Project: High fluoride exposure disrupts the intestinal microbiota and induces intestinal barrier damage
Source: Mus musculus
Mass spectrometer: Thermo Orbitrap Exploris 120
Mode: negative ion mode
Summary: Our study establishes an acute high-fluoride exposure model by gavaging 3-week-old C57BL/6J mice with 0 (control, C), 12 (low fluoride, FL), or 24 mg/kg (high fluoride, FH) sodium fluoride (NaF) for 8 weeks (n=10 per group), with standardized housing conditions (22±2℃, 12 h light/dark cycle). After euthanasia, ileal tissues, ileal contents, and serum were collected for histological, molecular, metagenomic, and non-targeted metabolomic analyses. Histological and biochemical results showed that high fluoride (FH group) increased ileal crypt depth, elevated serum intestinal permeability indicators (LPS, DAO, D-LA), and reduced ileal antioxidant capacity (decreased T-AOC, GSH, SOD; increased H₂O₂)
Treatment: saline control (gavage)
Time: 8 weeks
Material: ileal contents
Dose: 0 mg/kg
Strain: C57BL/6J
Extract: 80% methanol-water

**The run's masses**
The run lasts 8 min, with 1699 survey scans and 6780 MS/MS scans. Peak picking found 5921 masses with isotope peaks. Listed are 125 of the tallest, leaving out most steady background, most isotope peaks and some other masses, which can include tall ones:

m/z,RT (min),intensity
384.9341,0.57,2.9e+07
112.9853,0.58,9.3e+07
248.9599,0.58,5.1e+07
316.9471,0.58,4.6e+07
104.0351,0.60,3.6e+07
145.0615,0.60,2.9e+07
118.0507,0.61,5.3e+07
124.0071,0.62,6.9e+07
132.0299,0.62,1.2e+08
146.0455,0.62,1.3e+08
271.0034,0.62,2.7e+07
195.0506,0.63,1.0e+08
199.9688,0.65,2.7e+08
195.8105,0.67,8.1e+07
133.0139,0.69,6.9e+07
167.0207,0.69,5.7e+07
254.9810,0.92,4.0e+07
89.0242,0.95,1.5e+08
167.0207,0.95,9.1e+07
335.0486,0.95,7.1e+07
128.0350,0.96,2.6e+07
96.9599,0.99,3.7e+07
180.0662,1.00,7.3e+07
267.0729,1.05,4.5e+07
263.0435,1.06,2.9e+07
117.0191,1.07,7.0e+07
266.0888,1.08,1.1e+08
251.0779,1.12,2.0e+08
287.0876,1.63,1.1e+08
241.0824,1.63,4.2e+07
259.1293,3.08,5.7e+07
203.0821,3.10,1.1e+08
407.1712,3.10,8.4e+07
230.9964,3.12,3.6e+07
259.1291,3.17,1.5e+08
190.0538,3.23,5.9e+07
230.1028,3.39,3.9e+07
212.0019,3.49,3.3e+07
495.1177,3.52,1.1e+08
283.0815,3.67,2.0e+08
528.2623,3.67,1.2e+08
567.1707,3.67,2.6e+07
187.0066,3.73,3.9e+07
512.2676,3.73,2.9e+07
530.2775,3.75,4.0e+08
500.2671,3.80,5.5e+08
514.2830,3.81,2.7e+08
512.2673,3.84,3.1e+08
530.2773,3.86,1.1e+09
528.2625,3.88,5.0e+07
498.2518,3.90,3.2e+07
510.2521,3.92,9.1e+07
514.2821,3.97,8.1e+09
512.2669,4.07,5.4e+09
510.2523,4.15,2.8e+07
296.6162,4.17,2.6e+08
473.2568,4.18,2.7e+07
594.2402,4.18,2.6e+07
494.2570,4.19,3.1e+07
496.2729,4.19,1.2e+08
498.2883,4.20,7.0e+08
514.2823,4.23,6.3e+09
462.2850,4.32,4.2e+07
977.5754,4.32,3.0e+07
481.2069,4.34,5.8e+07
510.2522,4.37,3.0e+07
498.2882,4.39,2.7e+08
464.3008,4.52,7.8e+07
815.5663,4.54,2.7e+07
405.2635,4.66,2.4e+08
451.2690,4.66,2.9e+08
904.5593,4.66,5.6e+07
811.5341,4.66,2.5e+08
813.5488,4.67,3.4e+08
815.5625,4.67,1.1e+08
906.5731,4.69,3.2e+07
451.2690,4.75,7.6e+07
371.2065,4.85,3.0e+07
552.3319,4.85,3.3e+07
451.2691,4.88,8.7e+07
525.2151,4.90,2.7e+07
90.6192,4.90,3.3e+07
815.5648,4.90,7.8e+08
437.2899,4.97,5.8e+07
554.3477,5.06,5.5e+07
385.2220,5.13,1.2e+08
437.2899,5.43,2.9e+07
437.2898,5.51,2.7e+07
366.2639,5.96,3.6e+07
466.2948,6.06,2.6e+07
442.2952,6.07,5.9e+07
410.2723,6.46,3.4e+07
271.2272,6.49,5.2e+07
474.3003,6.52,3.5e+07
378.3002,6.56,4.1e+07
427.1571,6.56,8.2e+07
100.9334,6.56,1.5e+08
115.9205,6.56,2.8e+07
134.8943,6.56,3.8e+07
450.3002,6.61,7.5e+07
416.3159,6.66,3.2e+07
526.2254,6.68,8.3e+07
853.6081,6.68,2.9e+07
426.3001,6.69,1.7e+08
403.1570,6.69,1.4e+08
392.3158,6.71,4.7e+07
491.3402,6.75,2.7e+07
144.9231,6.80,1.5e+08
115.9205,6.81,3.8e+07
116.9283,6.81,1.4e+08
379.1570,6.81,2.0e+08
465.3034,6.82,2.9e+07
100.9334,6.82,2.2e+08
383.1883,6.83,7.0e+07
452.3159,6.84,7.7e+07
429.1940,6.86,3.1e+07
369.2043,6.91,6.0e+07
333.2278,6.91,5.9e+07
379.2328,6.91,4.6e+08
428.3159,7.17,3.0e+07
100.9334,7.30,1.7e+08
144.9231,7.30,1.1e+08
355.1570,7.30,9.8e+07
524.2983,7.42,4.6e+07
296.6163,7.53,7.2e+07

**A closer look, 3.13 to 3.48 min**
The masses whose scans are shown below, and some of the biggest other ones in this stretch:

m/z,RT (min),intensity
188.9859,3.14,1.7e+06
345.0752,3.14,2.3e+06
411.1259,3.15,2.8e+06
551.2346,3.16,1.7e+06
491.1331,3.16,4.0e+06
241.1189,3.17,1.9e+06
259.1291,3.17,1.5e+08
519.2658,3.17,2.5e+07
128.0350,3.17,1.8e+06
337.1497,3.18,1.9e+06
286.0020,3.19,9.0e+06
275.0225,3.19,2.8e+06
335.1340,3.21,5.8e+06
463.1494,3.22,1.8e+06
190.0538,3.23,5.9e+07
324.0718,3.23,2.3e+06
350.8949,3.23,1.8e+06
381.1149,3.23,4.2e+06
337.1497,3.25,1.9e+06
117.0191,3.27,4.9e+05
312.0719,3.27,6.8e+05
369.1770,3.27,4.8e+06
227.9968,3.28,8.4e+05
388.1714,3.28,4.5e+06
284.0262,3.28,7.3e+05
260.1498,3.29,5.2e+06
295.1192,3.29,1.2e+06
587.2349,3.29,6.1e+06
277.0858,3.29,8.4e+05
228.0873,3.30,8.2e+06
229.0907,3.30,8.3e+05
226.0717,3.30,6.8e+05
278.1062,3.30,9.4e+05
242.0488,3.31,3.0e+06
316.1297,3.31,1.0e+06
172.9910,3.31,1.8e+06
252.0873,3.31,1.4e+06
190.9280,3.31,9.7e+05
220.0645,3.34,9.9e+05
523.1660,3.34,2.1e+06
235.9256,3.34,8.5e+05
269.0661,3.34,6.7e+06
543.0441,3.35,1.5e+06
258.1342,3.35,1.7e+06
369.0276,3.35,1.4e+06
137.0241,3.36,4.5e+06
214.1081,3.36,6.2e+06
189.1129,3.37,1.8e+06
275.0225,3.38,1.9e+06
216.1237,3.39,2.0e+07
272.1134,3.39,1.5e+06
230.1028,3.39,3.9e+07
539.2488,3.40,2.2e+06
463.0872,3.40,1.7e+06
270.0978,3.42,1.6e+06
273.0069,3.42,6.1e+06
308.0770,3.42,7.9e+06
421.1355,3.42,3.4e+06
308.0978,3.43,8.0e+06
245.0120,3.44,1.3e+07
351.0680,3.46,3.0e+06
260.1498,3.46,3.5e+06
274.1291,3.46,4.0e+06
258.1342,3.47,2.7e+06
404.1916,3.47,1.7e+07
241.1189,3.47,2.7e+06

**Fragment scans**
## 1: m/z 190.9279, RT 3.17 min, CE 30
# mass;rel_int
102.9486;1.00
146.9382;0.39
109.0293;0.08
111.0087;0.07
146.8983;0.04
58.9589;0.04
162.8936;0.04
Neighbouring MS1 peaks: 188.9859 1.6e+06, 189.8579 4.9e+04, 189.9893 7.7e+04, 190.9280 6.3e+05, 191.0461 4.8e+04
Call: Likely inorganic or metal-containing ion. (p = 0.80)

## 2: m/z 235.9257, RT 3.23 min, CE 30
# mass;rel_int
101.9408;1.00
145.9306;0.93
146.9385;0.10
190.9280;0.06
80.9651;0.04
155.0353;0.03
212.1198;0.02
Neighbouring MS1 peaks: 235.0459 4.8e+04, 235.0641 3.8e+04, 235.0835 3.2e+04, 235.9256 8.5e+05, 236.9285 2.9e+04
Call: Likely inorganic or metal-containing ion. (p = 0.80)

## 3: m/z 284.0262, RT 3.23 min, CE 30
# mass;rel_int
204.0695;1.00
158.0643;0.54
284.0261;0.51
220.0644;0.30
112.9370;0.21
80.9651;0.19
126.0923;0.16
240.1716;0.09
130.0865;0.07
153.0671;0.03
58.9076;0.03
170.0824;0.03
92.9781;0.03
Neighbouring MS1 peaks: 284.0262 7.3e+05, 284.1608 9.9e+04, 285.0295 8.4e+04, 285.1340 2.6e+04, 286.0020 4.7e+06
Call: C8H14NO6S2-; most likely C8H15NO6S2 as [M-H]-. No structure assigned. (p = 0.98). Class: Carboxylic acids and derivatives.
Candidates for C8H15NO6S2 [M-H]-, with the chance of each:
- 3-methyl-2-[(2-sulfosulfanylacetyl)amino]pentanoic acid, CCC(C)C(NC(=O)CSS(=O)(=O)O)C(=O)O (0.14)
- other (0.86)
Annotated peaks:
- 80.9651: HO3S-
- 112.9370: HO3S2-
- 126.0923: C7H12NO-
- 130.0865: C6H12NO2-
- 158.0643: C7H12NOS-
- 204.0695: C8H14NO3S- loss of SO3
- 220.0644: C8H14NO4S- loss of O2S
- 284.0261: precursor

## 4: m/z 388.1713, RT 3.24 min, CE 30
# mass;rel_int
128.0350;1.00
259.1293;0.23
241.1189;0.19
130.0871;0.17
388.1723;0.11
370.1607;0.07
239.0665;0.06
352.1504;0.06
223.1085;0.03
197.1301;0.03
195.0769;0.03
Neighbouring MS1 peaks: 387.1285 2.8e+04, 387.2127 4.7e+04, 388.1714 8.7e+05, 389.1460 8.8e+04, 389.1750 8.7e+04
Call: The ion is C16H26N3O8-. (p = 1.00). Class: Carboxylic acids and derivatives.
Annotated peaks:
- 128.0350: C5H6NO3-
- 130.0871: C6H12NO2-
- 239.0665: C10H11N2O5-
- 241.1189: C11H17N2O4-
- 259.1293: C11H19N2O5-
- 352.1504: C16H22N3O6- loss of 2 H2O
- 370.1607: C16H24N3O7- loss of H2O
- 388.1723: precursor

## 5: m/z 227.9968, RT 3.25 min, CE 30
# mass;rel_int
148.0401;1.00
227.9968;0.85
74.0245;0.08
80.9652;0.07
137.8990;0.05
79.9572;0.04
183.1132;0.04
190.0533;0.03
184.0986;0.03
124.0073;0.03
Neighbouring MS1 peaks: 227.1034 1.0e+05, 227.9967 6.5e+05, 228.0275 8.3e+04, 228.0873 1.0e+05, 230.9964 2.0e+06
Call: C8H6NO5S-; most likely C8H7NO5S as [M-H]-. No structure assigned. (p = 0.96).
Candidates for C8H7NO5S [M-H]-, with the chance of each:
- (2-oxo-1,3-dihydroindol-5-yl) hydrogen sulfate, O=C1Cc2cc(OS(=O)(=O)O)ccc2N1 (0.24)
- (5-hydroxy-1H-indol-6-yl) hydrogen sulfate, O=S(=O)(O)Oc1cc2[nH]ccc2cc1O (0.06)
- 5,6-dihydroxyindole-1-sulfonic acid, O=S(=O)(O)n1ccc2cc(O)c(O)cc21 (0.05)
- other (0.65)
Annotated peaks:
- 80.9652: HO3S-
- 148.0401: C8H6NO2- loss of SO3
- 227.9968: precursor

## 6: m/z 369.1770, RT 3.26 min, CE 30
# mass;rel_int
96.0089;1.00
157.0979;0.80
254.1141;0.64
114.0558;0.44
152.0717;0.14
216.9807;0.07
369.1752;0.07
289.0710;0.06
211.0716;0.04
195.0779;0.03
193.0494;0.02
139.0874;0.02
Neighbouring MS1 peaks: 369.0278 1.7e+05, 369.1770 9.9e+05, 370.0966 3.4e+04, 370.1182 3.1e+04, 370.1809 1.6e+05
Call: The ion is C16H25N4O6-. (p = 1.00).
Annotated peaks:
- 96.0089: C4H2NO2-
- 114.0558: C5H8NO2-
- 152.0717: C8H10NO2-
- 157.0979: C7H13N2O2-
- 211.0716: C9H11N2O4-
- 254.1141: C11H16N3O4-
- 369.1752: precursor

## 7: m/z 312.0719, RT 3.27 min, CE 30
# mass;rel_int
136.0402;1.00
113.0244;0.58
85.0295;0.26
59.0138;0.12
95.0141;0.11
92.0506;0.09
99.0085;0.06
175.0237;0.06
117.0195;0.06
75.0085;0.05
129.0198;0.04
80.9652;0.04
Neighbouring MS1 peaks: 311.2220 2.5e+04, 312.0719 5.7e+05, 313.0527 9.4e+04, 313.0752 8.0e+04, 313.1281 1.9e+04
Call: C13H14NO8-; most likely C13H15NO8 as [M-H]-. No structure assigned. (p = 0.96). Class: Organooxygen compounds.
Annotated peaks:
- 59.0138: C2H3O2-
- 75.0085: C2H3O3-
- 85.0295: C4H5O2-
- 92.0506: C6H6N-
- 95.0141: C5H3O2-
- 99.0085: C4H3O3-
- 113.0244: C5H5O3-
- 117.0195: C4H5O4-
- 129.0198: C5H5O4-
- 136.0402: C7H6NO2-
- 175.0237: C6H7O6-

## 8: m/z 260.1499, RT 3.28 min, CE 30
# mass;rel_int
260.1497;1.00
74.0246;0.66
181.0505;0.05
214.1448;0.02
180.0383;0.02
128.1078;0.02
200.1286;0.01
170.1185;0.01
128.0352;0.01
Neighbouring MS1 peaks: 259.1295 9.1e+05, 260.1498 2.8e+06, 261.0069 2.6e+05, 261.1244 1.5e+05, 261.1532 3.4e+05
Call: The ion is C12H22NO5-. (p = 1.00). Class: Carboxylic acids and derivatives.
Annotated peaks:
- 74.0246: C2H4NO2-
- 260.1497: precursor

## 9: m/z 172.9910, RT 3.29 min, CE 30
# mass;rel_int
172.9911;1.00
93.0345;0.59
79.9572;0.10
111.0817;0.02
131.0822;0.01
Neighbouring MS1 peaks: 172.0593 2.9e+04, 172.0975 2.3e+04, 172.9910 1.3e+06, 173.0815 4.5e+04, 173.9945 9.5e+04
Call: Phenylsulfate, O=S(=O)(O)Oc1ccccc1; C6H6O4S, [M-H]-. No standard was run. (p = 0.91). Class: Organic sulfuric acids and derivatives.
Candidates for C6H6O4S [M-H]-, with the chance of each:
- Phenylsulfate, O=S(=O)(O)Oc1ccccc1 (0.91)
- other (0.09)
Annotated peaks:
- 93.0345: C6H5O- from *Oc1ccccc1
- 172.9911: precursor

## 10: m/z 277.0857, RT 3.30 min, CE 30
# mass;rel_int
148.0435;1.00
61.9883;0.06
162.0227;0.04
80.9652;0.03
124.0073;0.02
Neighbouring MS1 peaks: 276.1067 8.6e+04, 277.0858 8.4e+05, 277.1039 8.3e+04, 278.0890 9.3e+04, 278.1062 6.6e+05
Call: C10H17N2O5S-; most likely C10H18N2O5S as [M-H]-. No structure assigned. (p = 0.96). Class: Carboxylic acids and derivatives.
Annotated peaks:
- 148.0435: C5H10NO2S-

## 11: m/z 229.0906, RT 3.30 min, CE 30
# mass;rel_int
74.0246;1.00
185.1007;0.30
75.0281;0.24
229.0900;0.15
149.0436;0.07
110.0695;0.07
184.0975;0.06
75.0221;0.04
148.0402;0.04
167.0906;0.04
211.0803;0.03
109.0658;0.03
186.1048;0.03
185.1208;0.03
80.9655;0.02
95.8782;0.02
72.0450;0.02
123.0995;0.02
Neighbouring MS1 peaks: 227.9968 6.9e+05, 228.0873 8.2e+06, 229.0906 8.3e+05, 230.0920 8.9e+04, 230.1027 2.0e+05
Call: C10H14NO5-; most likely C10H15NO5 as [M-H]-. No structure assigned. (p = 0.92) Class: Carboxylic acids and derivatives. What was isolated is the M+1 isotope of that ion.

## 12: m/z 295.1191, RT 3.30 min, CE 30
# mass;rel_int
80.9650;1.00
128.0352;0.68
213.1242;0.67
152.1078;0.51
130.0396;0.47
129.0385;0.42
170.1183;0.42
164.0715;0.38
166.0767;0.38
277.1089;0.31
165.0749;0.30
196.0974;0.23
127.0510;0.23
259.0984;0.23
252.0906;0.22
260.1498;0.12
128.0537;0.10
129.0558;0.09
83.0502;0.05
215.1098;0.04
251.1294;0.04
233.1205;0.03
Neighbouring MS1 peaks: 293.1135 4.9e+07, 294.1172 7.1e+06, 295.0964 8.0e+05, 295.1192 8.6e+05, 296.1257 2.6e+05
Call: Precursor loses H2O to 277.1089, 2 H2O to 259.0984, C5H7NO3 to 166.0767. No formula scored well. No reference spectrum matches.

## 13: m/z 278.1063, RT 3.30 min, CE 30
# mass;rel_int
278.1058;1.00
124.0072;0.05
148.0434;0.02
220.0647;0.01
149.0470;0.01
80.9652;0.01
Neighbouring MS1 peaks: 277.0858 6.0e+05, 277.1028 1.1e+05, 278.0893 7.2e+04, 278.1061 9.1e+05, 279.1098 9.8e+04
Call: C11H20NO5S-; most likely C11H21NO5S as [M-H]-. No structure assigned. (p = 0.88). Class: Fatty Acyls.
Annotated peaks:
- 80.9652: HO3S-
- 124.0072: C2H6NO3S-
- 148.0434: C5H10NO2S-
- 149.0470: C8H7NO2-•
- 220.0647: C8H14NO4S- loss of C3H6O
- 278.1058: precursor

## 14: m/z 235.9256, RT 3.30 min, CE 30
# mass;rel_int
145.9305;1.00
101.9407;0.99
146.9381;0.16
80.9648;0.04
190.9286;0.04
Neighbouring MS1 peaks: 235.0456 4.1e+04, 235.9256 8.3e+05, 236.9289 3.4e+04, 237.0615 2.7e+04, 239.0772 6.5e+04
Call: Likely inorganic or metal-containing ion. (p = 0.80)

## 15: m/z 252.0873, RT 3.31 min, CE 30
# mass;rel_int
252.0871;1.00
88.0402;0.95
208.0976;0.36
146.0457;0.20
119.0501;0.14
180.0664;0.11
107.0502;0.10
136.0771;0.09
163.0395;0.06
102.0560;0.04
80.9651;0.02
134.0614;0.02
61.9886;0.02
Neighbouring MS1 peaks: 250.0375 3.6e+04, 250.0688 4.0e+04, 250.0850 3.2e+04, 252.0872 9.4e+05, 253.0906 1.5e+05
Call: N-Lactoyl-tyrosine (N-Lac-Tyr), C12H15NO5, [M-H]-, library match (level 2). SMILES CC(O)C(O)=NC(Cc1ccc(O)cc1)C(=O)O Stereochemistry is not determined. (Carboxylic acids and derivatives).
Annotated peaks:
- 88.0402: C3H6NO2-
- 102.0560: C4H8NO2-
- 107.0502: C7H7O- from *Cc1ccc(O)cc1
- 119.0501: C8H7O-
- 134.0614: C8H8NO-
- 136.0771: C8H10NO-
- 146.0457: C5H8NO4- from *C(N=C(O)C(C)O)C(=O)O
- 163.0395: C9H7O3- from *C(Cc1ccc(O)cc1)C(=O)O
- 180.0664: C9H10NO3- loss of C3H4O2
- 208.0976: C11H14NO3- loss of CO2
- 252.0871: precursor

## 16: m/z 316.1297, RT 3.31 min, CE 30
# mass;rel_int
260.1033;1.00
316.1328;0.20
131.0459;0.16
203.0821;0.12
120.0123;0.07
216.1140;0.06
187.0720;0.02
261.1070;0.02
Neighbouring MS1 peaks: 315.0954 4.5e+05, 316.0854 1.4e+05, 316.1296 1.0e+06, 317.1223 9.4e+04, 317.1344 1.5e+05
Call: Best formula C16H19N3O4 as [M-H]-; not identified further.
Annotated peaks:
- 131.0459: C4H7N2O3-
- 203.0821: C11H11N2O2-
- 216.1140: C12H14N3O-
- 260.1033: C13H14N3O3- loss of C3H4O
- 316.1328: precursor

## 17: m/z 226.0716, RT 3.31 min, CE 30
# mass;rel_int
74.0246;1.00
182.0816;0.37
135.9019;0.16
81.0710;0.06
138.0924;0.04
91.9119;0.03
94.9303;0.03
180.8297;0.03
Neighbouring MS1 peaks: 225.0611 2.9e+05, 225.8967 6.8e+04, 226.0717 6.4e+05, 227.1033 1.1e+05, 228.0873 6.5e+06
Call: The ion is C10H12NO5-. (p = 0.99). Class: Carboxylic acids and derivatives.
Annotated peaks:
- 74.0246: C2H4NO2-
- 81.0710: C6H9-
- 182.0816: C9H12NO3- loss of CO2

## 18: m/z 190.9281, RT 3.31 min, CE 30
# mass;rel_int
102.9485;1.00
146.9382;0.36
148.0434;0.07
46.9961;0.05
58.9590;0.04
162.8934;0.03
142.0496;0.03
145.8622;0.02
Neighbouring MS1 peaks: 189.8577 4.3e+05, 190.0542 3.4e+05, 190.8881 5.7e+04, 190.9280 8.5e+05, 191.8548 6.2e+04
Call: Likely inorganic or metal-containing ion. (p = 0.80)

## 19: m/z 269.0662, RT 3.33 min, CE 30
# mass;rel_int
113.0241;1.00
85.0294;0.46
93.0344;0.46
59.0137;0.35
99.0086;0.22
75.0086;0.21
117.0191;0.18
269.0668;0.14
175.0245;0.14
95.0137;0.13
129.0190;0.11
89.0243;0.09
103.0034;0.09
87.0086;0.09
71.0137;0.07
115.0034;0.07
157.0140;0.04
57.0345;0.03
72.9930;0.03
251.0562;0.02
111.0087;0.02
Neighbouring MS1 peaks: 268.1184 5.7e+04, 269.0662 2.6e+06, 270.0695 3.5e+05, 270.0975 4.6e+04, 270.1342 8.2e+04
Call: [M-H]-, C12H14O7, O=C(O)C1OC(Oc2ccccc2)C(O)C(O)C1O, Phenyl glucuronide [level 2] Isomers are not excluded. Belongs to Organooxygen compounds.
Annotated peaks:
- 57.0345: C3H5O-
- 59.0137: C2H3O2-
- 71.0137: C3H3O2-
- 72.9930: C2HO3-
- 75.0086: C2H3O3-
- 85.0294: C4H5O2-
- 87.0086: C3H3O3-
- 89.0243: C3H5O3-
- 93.0344: C6H5O-
- 95.0137: C5H3O2-
- 99.0086: C4H3O3-
- 103.0034: C3H3O4-
- 111.0087: C5H3O3-
- 113.0241: C5H5O3-
- 115.0034: C4H3O4-
- 117.0191: C4H5O4-
- 129.0190: C5H5O4-
- 175.0245: C6H7O6- loss of C6H6O
- 251.0562: C12H11O6- loss of H2O
- 269.0668: precursor

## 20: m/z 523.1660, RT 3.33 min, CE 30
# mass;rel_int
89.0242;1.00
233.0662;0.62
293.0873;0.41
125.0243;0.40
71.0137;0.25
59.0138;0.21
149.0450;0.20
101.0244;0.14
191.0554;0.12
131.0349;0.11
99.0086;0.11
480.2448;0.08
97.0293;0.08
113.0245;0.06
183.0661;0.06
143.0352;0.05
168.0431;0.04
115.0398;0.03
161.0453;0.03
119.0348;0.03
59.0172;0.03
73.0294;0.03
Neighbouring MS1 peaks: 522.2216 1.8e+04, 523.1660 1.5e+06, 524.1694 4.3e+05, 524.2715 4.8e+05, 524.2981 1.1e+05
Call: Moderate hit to Kelampayoside A, COc1cc(OC2OC(COC3OCC(O)(CO)C3O)C(O)C(O)C2O)cc(OC)c1OC; C20H30O13 as [M+HCOO]-. The formula is firmer than the structure. The isomer 2-[(3,4,5-trihydroxyoxan-2-yl)oxymethyl]-6-(3,4,5-trimethoxyphenoxy)oxane-3,4,5-triol (COc1cc(OC2OC(COC3OCC(O)C(O)C3O)C(O)C(O)C2O)cc(OC)c1OC) fits about as well. (Organic oxygen compounds / Organooxygen compounds).
Annotated peaks:
- 59.0138: C2H3O2-
- 71.0137: C3H3O2-
- 73.0294: C3H5O2-
- 89.0242: C3H5O3-
- 97.0293: C5H5O2-
- 99.0086: C4H3O3-
- 101.0244: C4H5O3-
- 113.0245: C5H5O3-
- 115.0398: C5H7O3-
- 119.0348: C4H7O4-
- 125.0243: C6H5O3-
- 131.0349: C5H7O4-
- 143.0352: C6H7O4-
- 149.0450: C5H9O5-
- 161.0453: C6H9O5-
- 183.0661: C9H11O4-
- 191.0554: C7H11O6-
- 233.0662: C9H13O7-
- 293.0873: C11H17O9-

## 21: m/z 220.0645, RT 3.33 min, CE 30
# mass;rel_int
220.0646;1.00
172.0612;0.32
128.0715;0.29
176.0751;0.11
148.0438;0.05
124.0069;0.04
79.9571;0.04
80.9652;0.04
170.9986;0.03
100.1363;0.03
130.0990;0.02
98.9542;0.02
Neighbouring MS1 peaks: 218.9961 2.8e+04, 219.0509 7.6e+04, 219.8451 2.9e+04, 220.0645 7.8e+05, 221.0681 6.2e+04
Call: The ion is C8H14NO4S-. (p = 1.00). Class: Carboxylic acids and derivatives.
Annotated peaks:
- 80.9652: HO3S-
- 124.0069: C2H6NO3S- loss of C6H8O
- 128.0715: C6H10NO2- loss of C2H4O2S
- 148.0438: C5H10NO2S- loss of C3H4O2
- 172.0612: C7H10NO4- loss of CH4S
- 176.0751: C7H14NO2S- loss of CO2
- 220.0646: precursor

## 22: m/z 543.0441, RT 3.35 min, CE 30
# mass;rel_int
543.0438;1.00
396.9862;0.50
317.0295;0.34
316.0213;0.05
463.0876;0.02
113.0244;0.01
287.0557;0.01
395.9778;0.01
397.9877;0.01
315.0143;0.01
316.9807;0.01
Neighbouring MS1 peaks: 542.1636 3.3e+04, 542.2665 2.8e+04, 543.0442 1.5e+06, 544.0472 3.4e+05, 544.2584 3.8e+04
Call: Precursor loses C6H10O4 to 396.9862. Tentative formulas, best first: C21H19O15S- 0.74. If right, neutral C21H20O15S, [M-H]-. If C21H19O15S-: fragment formulas: 463.0876 C21H19O12-, 396.9862 C15H9O11S-, 317.0295 C15H9O8-. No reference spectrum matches.

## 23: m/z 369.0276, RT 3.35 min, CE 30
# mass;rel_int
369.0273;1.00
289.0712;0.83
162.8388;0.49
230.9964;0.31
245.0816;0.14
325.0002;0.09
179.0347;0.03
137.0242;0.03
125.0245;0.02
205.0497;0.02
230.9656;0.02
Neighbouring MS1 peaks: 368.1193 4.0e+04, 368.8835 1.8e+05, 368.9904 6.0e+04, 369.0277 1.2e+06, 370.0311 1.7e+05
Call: [M-H]- of C15H14O9S; a weak lead is Catechin 3'-sulfate, O=S(=O)(O)Oc1cc(C2Oc3cc(O)cc(O)c3CC2O)ccc1O or something close to it. (p = 0.52). Class: Flavonoids.
Annotated peaks:
- 230.9964: C8H7O6S-
- 245.0816: C14H13O4-
- 289.0712: C15H13O6- loss of SO3
- 369.0273: precursor

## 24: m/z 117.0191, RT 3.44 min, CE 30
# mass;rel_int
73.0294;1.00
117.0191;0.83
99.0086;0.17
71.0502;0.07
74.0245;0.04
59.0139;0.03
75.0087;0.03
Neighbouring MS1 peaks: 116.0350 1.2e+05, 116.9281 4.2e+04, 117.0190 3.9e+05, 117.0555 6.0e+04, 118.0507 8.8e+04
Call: The ion is C4H5O4-. (p = 1.00).
Annotated peaks:
- 73.0294: C3H5O2- loss of CO2
- 99.0086: C4H3O3- loss of H2O
- 117.0191: precursor

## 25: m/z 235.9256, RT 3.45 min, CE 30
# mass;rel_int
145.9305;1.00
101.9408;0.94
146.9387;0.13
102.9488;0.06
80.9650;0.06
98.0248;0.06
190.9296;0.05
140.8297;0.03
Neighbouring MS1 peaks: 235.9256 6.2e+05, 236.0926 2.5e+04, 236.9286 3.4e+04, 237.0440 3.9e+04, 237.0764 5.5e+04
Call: Likely inorganic or metal-containing ion. (p = 0.80)

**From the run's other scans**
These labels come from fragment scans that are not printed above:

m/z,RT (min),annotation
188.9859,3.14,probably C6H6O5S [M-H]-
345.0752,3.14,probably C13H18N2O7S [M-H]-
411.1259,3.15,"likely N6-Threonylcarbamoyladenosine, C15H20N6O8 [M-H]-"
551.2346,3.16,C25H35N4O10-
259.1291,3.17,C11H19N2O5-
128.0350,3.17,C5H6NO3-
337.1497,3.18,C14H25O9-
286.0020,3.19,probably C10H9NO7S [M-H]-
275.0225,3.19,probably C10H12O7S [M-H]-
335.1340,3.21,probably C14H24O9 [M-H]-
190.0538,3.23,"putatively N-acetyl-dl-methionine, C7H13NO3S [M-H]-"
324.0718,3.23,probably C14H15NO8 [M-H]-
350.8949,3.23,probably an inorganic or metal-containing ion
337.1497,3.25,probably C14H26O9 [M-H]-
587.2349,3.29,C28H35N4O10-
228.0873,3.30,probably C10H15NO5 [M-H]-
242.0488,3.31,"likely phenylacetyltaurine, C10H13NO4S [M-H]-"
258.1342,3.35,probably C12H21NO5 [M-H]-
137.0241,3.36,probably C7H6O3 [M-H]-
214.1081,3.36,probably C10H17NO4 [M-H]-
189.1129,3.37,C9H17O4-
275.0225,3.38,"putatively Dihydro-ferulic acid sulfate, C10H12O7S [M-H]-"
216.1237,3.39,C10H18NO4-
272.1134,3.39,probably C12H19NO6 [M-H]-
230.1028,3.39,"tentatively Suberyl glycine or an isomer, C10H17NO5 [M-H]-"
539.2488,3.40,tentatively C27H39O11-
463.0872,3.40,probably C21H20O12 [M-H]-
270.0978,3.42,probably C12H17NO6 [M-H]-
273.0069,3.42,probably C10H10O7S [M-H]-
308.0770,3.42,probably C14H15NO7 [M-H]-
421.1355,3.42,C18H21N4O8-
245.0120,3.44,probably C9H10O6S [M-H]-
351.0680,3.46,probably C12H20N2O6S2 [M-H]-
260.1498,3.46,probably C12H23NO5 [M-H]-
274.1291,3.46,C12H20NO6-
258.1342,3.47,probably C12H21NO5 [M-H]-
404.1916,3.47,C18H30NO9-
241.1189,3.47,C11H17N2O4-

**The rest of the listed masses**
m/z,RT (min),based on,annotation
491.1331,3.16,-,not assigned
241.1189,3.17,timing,probably [M-H-H2O]- of the molecule that gives 259.1291 (C11H20N2O5)
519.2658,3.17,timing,probably [2M-H]- of the molecule that gives 259.1291 (C11H20N2O5)
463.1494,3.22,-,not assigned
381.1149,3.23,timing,probably [2M-H]- of the molecule that gives 190.0538 (putatively N-acetyl-dl-methionine)
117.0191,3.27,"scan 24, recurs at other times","C4H5O4- (perhaps background, or a peak's tail)"
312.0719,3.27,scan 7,probably C13H15NO8 [M-H]-
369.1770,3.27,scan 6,C16H25N4O6-
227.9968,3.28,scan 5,probably C8H7NO5S [M-H]-
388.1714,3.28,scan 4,C16H26N3O8-
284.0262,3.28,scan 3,probably C8H15NO6S2 [M-H]-
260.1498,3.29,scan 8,C12H22NO5-
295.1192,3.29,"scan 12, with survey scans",probably an isotope peak of 293.1135
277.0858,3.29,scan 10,probably C10H18N2O5S [M-H]-
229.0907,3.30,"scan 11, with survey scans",probably an isotope peak of 228.0873
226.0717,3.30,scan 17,C10H12NO5-
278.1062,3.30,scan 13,probably C11H21NO5S [M-H]-
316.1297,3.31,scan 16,probably C16H19N3O4 [M-H]-
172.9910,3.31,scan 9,"Phenylsulfate, C6H6O4S [M-H]-"
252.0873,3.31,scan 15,"putatively N-Lactoyl-tyrosine (N-Lac-Tyr), C12H15NO5 [M-H]-"
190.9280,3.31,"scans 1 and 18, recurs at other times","probably an inorganic or metal-containing ion (perhaps background, or a peak's tail)"
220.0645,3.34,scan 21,C8H14NO4S-
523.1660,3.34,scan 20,"tentatively Kelampayoside A or an isomer, C20H30O13 [M+HCOO]-"
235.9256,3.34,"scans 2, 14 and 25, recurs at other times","probably an inorganic or metal-containing ion (perhaps background, or a peak's tail)"
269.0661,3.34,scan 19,"putatively Phenyl glucuronide or an isomer, C12H14O7 [M-H]-"
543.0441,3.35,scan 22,not assigned
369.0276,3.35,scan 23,"tentatively Catechin 3'-sulfate or an isomer, C15H14O9S [M-H]-"
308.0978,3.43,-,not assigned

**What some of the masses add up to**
- At 3.17 min, 3 masses probably come from one molecule, C11H20N2O5: 259.1291 [M-H]-, 241.1189 [M-H-H2O]- and 519.2658 [2M-H]-.
- At 3.23 min, 2 masses probably come from one molecule, putatively N-acetyl-dl-methionine (C7H13NO3S): 190.0538 [M-H]- and 381.1149 [2M-H]-.